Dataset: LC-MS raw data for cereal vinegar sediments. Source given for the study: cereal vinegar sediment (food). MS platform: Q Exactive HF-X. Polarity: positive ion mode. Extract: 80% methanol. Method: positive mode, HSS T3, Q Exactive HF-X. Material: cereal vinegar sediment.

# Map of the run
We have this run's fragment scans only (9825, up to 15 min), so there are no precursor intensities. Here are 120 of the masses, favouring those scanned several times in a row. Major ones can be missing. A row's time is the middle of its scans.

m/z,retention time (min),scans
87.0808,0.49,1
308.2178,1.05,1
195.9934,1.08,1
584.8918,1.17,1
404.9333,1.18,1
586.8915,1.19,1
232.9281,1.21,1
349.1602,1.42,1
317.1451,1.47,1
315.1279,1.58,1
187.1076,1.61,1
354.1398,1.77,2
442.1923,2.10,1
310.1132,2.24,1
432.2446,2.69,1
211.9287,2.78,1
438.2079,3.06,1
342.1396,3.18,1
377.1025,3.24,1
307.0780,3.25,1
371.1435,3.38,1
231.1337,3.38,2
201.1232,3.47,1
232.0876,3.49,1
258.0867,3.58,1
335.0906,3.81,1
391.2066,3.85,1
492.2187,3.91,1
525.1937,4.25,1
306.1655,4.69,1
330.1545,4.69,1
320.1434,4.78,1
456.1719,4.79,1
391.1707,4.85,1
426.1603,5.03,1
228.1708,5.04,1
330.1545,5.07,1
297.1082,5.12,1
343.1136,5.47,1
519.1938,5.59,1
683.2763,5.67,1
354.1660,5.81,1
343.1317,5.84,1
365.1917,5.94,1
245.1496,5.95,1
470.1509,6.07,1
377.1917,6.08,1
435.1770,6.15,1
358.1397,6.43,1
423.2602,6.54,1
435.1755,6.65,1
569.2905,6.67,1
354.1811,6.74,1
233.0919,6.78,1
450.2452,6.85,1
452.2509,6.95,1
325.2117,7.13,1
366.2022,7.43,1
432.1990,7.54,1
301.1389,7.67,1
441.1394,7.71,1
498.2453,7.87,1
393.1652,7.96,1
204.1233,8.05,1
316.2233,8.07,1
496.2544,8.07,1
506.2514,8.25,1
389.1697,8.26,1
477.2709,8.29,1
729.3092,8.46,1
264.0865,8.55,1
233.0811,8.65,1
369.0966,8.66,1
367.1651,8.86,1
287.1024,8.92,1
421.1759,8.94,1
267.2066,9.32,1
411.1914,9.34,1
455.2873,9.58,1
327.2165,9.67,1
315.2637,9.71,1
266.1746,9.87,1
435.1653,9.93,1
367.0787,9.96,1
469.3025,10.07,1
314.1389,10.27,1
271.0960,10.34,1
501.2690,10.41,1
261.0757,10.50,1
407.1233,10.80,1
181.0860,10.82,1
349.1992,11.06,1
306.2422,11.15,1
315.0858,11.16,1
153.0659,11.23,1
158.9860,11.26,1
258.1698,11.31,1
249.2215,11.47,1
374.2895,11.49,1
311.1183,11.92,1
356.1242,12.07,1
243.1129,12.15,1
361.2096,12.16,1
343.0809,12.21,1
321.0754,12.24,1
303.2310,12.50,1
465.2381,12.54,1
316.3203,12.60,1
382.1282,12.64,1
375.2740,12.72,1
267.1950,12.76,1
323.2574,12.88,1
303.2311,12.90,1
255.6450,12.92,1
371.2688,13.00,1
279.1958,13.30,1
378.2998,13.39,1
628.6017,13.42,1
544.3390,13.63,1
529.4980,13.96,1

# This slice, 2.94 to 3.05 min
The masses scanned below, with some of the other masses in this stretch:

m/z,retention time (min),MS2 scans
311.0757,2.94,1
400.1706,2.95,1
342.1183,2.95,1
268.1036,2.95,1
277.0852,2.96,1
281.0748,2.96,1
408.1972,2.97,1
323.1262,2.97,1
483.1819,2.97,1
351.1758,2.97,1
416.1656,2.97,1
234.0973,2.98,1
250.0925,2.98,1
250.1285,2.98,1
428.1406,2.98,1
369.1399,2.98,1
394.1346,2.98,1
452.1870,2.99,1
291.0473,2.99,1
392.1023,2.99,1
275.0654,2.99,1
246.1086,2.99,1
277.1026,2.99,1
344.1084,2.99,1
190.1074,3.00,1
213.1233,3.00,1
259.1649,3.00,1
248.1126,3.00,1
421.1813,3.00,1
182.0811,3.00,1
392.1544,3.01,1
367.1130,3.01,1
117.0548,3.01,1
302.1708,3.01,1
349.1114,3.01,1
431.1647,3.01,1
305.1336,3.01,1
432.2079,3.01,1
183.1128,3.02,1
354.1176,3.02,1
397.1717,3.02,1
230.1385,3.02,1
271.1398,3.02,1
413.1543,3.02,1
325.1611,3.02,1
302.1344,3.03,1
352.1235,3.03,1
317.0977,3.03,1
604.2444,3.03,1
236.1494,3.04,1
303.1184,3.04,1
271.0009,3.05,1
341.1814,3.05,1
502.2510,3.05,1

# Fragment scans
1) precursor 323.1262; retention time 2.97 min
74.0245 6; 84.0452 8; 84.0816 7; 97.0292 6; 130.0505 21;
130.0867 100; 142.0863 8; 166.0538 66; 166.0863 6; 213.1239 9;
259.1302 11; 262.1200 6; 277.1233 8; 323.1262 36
Candidate ion formulas, none certain: C12H23N2O6S+ 0.43. Low-mass fragments fit 130.0867 C6H12NO2+, 130.0505 C5H8NO3+, 97.0292 C5H5O2+, 84.0816 C5H10N+, 84.0452 C4H6NO+.

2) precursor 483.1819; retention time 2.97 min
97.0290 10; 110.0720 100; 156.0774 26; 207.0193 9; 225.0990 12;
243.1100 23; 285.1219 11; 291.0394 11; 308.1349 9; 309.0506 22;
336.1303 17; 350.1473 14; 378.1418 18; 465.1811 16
Low-mass fragments fit 156.0774 C6H10N3O2+, 110.0720 C5H8N3+, 97.0290 C5H5O2+. Commonly read as 110.0720 (histidine immonium), though other structures fit.

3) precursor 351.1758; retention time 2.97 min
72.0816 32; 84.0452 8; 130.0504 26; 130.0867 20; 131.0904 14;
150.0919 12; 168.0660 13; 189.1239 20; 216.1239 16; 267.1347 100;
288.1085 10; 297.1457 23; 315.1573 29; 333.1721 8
Likely formula C14H26N2O8 ([M+H]+, ion C14H27N2O8+). Confidence 0.85.

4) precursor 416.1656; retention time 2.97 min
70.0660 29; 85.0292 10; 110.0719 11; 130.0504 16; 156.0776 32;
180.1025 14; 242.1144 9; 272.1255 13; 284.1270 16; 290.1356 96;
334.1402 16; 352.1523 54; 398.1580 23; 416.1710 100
Candidate ion formulas, none certain: C17H26N3O9+ 0.85. Top candidate: [M+H]+ of C17H25N3O9. Assuming C17H26N3O9+: assigned product ions: 352.1523 C16H22N3O6+, 290.1356 C11H20N3O6+, 156.0776 C6H10N3O2+, 70.0660 C4H8N+. Mass differences fit H2O to 398.1580, CH2O2 + H2O to 352.1523.

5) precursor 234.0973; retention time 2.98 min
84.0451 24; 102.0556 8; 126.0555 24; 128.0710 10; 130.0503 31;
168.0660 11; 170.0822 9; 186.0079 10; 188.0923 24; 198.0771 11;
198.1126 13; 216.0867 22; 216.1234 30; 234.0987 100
Assigned product ions: 188.0923 C8H14NO4+, 130.0503 C5H8NO3+. Ion formula C9H16NO6+; adduct and structure open. Confidence 0.98.
Ranked candidates for C9H17NO7 [M+H-H2O]+:
0.10 CC(NC(C=O)C(O)C(O)C(O)CO)C(=O)O
0.90 other

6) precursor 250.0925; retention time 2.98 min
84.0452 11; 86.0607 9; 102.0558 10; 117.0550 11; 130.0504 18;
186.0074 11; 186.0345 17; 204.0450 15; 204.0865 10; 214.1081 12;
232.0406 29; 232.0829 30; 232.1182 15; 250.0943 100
Tentative composition C9H16NO7+. This ion alone may not settle the call.

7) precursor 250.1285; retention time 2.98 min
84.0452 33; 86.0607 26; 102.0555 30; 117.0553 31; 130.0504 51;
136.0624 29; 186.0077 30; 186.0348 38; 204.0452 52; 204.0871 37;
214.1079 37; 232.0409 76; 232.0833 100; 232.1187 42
Peaks explained: 232.1187 C10H18NO5+, 214.1079 C10H16NO4+, 204.0871 C8H14NO5+, 130.0504 C5H8NO3+, 117.0553 C5H9O3+, 84.0452 C4H6NO+. Likely formula C10H19NO6 ([M+H]+, ion C10H20NO6+). Confidence 0.91.
Ranked candidates for C10H19NO6 [M+H]+:
0.12 Conagenin, CC(O)C(C)C(O)C(=O)NC(C)(CO)C(=O)O
0.88 other

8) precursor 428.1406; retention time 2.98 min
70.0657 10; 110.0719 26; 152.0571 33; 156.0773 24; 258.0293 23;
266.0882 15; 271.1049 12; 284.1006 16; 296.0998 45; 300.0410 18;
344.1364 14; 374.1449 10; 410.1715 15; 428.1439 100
Mass differences fit C5H8O4 to 296.0998, C6H10O5 to 266.0882. Low-mass fragments fit 156.0773 C6H10N3O2+, 110.0719 C5H8N3+, 70.0657 C4H8N+. Commonly read as 110.0719 (histidine immonium), 70.0657 (proline immonium), though other structures fit.

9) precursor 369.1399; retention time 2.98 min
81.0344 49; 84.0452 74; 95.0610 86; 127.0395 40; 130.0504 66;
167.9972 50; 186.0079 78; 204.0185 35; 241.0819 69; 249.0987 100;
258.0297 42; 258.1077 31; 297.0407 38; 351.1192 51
Low-mass fragments fit 130.0504 C5H8NO3+, 127.0395 C6H7O3+, 95.0610 C5H7N2+, 84.0452 C4H6NO+, 81.0344 C5H5O+. Commonly read as 84.0452 (glutamate or glutamine fragment), though other structures fit.

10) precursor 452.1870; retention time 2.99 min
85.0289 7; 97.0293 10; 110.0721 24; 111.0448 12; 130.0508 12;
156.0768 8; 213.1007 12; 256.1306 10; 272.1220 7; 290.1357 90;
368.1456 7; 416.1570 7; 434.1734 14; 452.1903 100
Candidate ion formulas, none certain: C17H30N3O11+ 0.65. Top candidate: [M+H]+ of C17H29N3O11. Assuming C17H30N3O11+: fragment formulas: 290.1357 C11H20N3O6+, 110.0721 C5H8N3+. Mass differences fit C6H10O5 to 290.1357.

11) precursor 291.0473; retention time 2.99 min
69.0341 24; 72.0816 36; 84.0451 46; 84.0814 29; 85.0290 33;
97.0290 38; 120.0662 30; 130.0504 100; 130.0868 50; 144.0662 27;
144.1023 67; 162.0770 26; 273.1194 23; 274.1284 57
Low-mass fragments fit 130.0504 C5H8NO3+, 97.0290 C5H5O2+, 85.0290 C4H5O2+, 84.0451 C4H6NO+, 72.0816 C4H10N+. Commonly read as 84.0451 (glutamate or glutamine fragment), though other structures fit.

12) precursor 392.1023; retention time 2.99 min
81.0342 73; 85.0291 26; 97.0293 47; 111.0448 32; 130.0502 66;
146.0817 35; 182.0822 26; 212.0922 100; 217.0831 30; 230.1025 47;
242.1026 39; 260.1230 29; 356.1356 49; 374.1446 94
Low-mass fragments fit 146.0817 C6H12NO3+, 130.0502 C5H8NO3+, 111.0448 C6H7O2+, 97.0293 C5H5O2+, 81.0342 C5H5O+.

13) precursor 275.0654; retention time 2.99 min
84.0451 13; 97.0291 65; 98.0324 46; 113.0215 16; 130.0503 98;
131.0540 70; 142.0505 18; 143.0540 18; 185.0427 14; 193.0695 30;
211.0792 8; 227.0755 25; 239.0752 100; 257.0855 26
Low-mass fragments fit 142.0505 C6H8NO3+, 130.0503 C5H8NO3+, 97.0291 C5H5O2+, 84.0451 C4H6NO+.

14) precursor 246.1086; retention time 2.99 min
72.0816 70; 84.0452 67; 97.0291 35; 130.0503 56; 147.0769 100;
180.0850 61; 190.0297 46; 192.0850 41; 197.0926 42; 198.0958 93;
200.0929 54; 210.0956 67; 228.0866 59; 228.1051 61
Low-mass fragments fit 147.0769 C5H11N2O3+, 130.0503 C5H8NO3+, 97.0291 C5H5O2+, 84.0452 C4H6NO+, 72.0816 C4H10N+. Commonly read as 84.0452 (glutamate or glutamine fragment), though other structures fit.

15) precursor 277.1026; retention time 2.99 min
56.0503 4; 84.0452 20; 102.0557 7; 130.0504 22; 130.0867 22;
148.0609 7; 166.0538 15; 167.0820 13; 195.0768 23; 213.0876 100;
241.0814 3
Peaks explained: 213.0876 C9H13N2O4+, 195.0768 C9H11N2O3+, 167.0820 C8H11N2O2+, 130.0867 C6H12NO2+, 130.0504 C5H8NO3+, 84.0452 C4H6NO+. [M+H]+ of C10H16N2O7; a weak lead is .gamma.-Glutamyl-L-glutamic Acid, NC(CCC(=O)NC(CCC(=O)O)C(=O)O)C(=O)O or something close to it. Confidence 0.55. Likely class: Carboxylic acids and derivatives.

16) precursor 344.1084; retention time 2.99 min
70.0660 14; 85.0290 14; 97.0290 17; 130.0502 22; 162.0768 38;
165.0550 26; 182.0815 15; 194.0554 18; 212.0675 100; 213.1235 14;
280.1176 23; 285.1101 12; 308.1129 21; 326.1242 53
Mass differences fit C5H8O4 to 212.0675. Low-mass fragments fit 162.0768 C6H12NO4+, 130.0502 C5H8NO3+, 97.0290 C5H5O2+, 85.0290 C4H5O2+, 70.0660 C4H8N+.

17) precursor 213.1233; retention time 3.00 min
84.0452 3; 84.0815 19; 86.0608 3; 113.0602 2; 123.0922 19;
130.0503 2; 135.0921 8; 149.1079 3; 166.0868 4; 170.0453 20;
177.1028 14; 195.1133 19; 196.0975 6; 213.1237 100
Fragments: 195.1133 C10H15N2O2+, 123.0922 C7H11N2+, 84.0815 C5H10N+. Ion formula C10H17N2O3+; adduct and structure open. Confidence 0.98.

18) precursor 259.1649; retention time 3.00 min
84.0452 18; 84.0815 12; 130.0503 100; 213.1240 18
Assigned product ions: 213.1240 C10H17N2O3+, 130.0503 C5H8NO3+, 84.0452 C4H6NO+. Likely formula C12H22N2O4 ([M+H]+, ion C12H23N2O4+). Confidence 0.73. Likely class: Carboxylic acids and derivatives.

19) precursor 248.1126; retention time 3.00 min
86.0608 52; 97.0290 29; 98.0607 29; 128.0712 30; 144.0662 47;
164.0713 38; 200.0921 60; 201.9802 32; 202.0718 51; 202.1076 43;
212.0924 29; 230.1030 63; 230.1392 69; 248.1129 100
Assigned ions: 230.1030 C10H16NO5+, 202.0718 C8H12NO5+, 200.0921 C9H14NO4+, 86.0608 C4H8NO+. Ion formula C10H18NO6+; adduct and structure open. Confidence 0.99.

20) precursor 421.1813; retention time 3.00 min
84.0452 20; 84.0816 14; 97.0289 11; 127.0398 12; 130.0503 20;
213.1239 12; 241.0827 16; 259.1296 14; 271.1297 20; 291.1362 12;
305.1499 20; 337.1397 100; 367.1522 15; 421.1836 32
Assigned ions: 337.1397 C16H21N2O6+, 271.1297 C12H19N2O5+. Likely formula C17H28N2O10 ([M+H]+, ion C17H29N2O10+). Confidence 0.83.

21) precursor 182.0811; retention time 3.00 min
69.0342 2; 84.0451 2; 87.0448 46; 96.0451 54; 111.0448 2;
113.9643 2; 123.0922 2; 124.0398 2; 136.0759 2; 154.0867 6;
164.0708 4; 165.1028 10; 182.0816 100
Ion formula C9H12NO3+; adduct and structure open. Confidence 0.98.

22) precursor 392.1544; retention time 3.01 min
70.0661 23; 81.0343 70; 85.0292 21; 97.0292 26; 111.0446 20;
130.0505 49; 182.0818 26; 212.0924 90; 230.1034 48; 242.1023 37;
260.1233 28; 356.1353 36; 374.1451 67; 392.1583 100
Tentative composition C16H26NO10+. This ion alone may not settle the call. Confidence 0.86.

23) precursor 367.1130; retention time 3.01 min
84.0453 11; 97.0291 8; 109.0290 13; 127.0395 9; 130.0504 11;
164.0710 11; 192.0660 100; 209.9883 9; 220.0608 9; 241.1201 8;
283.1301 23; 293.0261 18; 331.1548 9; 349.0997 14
Candidate ion formulas, none certain: C16H19N2O8+ 0.81. Top candidate: [M+H]+ of C16H18N2O8. Assuming C16H19N2O8+: fragments: 283.1301 C13H19N2O5+, 192.0660 C10H10NO3+, 164.0710 C9H10NO2+, 130.0504 C5H8NO3+, 109.0290 C6H5O2+, 84.0453 C4H6NO+.

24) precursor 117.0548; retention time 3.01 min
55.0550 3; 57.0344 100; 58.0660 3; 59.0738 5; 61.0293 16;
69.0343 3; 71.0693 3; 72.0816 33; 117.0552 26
Fragment formulas: 61.0293 C2H5O2+, 57.0344 C3H5O+. Likely formula C5H8O3 ([M+H]+, ion C5H9O3+). Confidence 0.75.

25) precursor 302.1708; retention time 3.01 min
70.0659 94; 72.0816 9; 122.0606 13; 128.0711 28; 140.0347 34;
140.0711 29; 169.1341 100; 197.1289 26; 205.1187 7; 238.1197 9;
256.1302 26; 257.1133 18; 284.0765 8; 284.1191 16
Assigned product ions: 197.1289 C10H17N2O2+, 169.1341 C9H17N2O+, 140.0711 C7H10NO2+, 140.0347 C6H6NO3+, 128.0711 C6H10NO2+, 70.0659 C4H8N+. [M+H]+ of C13H23N3O5; a weak lead is Pro-Val-Ser, CC(C)C(NC(=O)C1CCCN1)C(=O)NC(CO)C(=O)O or something close to it. Confidence 0.52.
Ranked candidates for C13H23N3O5 [M+H]+:
0.37 Pro-Val-Ser, CC(C)C(NC(=O)C1CCCN1)C(=O)NC(CO)C(=O)O
0.63 other

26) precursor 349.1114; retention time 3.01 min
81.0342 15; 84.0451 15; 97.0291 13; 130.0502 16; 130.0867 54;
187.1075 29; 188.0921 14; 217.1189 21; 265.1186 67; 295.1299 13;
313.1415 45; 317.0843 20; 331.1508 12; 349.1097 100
Low-mass fragments fit 130.0867 C6H12NO2+, 130.0502 C5H8NO3+, 97.0291 C5H5O2+, 84.0451 C4H6NO+, 81.0342 C5H5O+. Commonly read as 84.0451 (glutamate or glutamine fragment), though other structures fit.

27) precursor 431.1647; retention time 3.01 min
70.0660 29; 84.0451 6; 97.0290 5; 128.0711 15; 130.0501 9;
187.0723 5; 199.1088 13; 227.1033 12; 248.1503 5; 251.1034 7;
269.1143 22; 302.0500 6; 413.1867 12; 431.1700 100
Mass differences fit C6H10O5 to 269.1143, C6H12O6 to 251.1034. Low-mass fragments fit 130.0501 C5H8NO3+, 128.0711 C6H10NO2+, 97.0290 C5H5O2+, 84.0451 C4H6NO+, 70.0660 C4H8N+. Commonly read as 84.0451 (glutamate or glutamine fragment), 70.0660 (proline immonium), though other structures fit.

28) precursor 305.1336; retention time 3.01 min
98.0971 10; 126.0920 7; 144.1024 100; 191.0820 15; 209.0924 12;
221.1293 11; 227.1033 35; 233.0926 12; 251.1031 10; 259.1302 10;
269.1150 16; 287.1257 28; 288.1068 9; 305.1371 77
Assigned ions: 287.1257 C12H19N2O6+, 269.1150 C12H17N2O5+, 227.1033 C10H15N2O4+, 144.1024 C7H14NO2+. Precursor ion composition C12H21N2O7+; no structure assigned.

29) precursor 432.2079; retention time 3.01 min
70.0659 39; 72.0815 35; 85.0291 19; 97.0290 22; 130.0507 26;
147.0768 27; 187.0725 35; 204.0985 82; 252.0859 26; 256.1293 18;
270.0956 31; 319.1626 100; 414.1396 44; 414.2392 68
Low-mass fragments fit 147.0768 C5H11N2O3+, 130.0507 C5H8NO3+, 97.0290 C5H5O2+, 72.0815 C4H10N+, 70.0659 C4H8N+. Commonly read as 70.0659 (proline immonium), though other structures fit.

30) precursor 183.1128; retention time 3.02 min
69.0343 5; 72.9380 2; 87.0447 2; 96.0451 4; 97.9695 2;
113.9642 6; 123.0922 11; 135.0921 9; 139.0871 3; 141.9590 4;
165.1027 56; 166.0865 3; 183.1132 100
Peaks explained: 165.1027 C9H13N2O+, 135.0921 C8H11N2+, 123.0922 C7H11N2+, 69.0343 C4H5O+. Ion formula C9H15N2O2+; adduct and structure open. Confidence 0.97.

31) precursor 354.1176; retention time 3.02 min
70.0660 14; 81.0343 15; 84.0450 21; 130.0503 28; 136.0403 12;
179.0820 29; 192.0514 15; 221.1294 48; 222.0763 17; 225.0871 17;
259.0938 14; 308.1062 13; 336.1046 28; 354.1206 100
Likely calcium adduct ion: CaC11H23N4O5Na+. Confidence 0.52.

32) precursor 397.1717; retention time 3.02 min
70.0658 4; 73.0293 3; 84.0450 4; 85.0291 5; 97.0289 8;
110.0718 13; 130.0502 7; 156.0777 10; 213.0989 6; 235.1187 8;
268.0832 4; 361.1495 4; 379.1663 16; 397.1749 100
Low-mass fragments fit 156.0777 C6H10N3O2+, 130.0502 C5H8NO3+, 110.0718 C5H8N3+, 97.0289 C5H5O2+, 85.0291 C4H5O2+. Commonly read as 110.0718 (histidine immonium), though other structures fit.

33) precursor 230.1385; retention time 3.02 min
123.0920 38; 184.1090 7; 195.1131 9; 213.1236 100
Ion formula C11H20NO4+; adduct and structure open. This scan alone may not settle the call. Some main peaks are unassigned, so the spectrum may be mixed.

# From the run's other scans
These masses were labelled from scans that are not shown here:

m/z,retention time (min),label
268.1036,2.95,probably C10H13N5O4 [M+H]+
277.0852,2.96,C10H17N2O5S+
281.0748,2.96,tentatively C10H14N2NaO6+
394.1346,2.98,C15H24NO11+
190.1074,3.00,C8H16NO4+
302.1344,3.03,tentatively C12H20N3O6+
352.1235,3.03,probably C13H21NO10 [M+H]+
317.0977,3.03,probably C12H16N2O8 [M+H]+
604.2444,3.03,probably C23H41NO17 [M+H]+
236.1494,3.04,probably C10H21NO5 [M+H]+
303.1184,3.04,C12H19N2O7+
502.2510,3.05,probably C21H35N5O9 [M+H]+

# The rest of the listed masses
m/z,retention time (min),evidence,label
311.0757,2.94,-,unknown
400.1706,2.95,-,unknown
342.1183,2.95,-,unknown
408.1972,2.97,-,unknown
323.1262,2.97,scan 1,unknown
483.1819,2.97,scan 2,unknown
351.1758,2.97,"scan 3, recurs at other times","probably C14H26N2O8 [M+H]+ (perhaps background, or a peak's tail)"
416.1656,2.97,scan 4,unknown
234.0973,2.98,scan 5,C9H16NO6+
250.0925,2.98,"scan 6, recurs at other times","tentatively C9H16NO7+ (perhaps background, or a peak's tail)"
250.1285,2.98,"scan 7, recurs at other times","probably C10H19NO6 [M+H]+ (perhaps background, or a peak's tail)"
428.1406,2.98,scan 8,unknown
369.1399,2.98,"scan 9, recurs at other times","unknown (perhaps background, or a peak's tail)"
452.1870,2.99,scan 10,unknown
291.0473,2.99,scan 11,unknown
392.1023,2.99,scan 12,unknown
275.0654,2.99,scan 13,unknown
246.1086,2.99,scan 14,unknown
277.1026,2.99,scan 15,"tentatively .gamma.-Glutamyl-L-glutamic Acid or an isomer, C10H16N2O7 [M+H]+"
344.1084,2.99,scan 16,unknown
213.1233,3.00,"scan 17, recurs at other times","C10H17N2O3+ (perhaps background, or a peak's tail)"
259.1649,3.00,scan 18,probably C12H22N2O4 [M+H]+
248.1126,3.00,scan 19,C10H18NO6+
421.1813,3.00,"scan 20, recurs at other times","probably C17H28N2O10 [M+H]+ (perhaps background, or a peak's tail)"
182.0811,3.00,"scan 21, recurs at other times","C9H12NO3+ (perhaps background, or a peak's tail)"
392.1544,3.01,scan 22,tentatively C16H26NO10+
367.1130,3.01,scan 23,unknown
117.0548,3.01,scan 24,probably C5H8O3 [M+H]+
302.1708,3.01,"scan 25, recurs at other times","tentatively Pro-Val-Ser or an isomer, C13H23N3O5 [M+H]+ (perhaps background, or a peak's tail)"
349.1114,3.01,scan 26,unknown
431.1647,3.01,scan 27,unknown
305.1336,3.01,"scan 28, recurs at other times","C12H21N2O7+ (perhaps background, or a peak's tail)"
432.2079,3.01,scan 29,unknown
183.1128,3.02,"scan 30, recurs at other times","C9H15N2O2+ (perhaps background, or a peak's tail)"
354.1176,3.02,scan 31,probably a calcium adduct ion
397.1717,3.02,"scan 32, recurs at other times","unknown (perhaps background, or a peak's tail)"
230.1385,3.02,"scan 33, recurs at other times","probably C11H20NO4+ (the spectrum may be mixed) (perhaps background, or a peak's tail)"
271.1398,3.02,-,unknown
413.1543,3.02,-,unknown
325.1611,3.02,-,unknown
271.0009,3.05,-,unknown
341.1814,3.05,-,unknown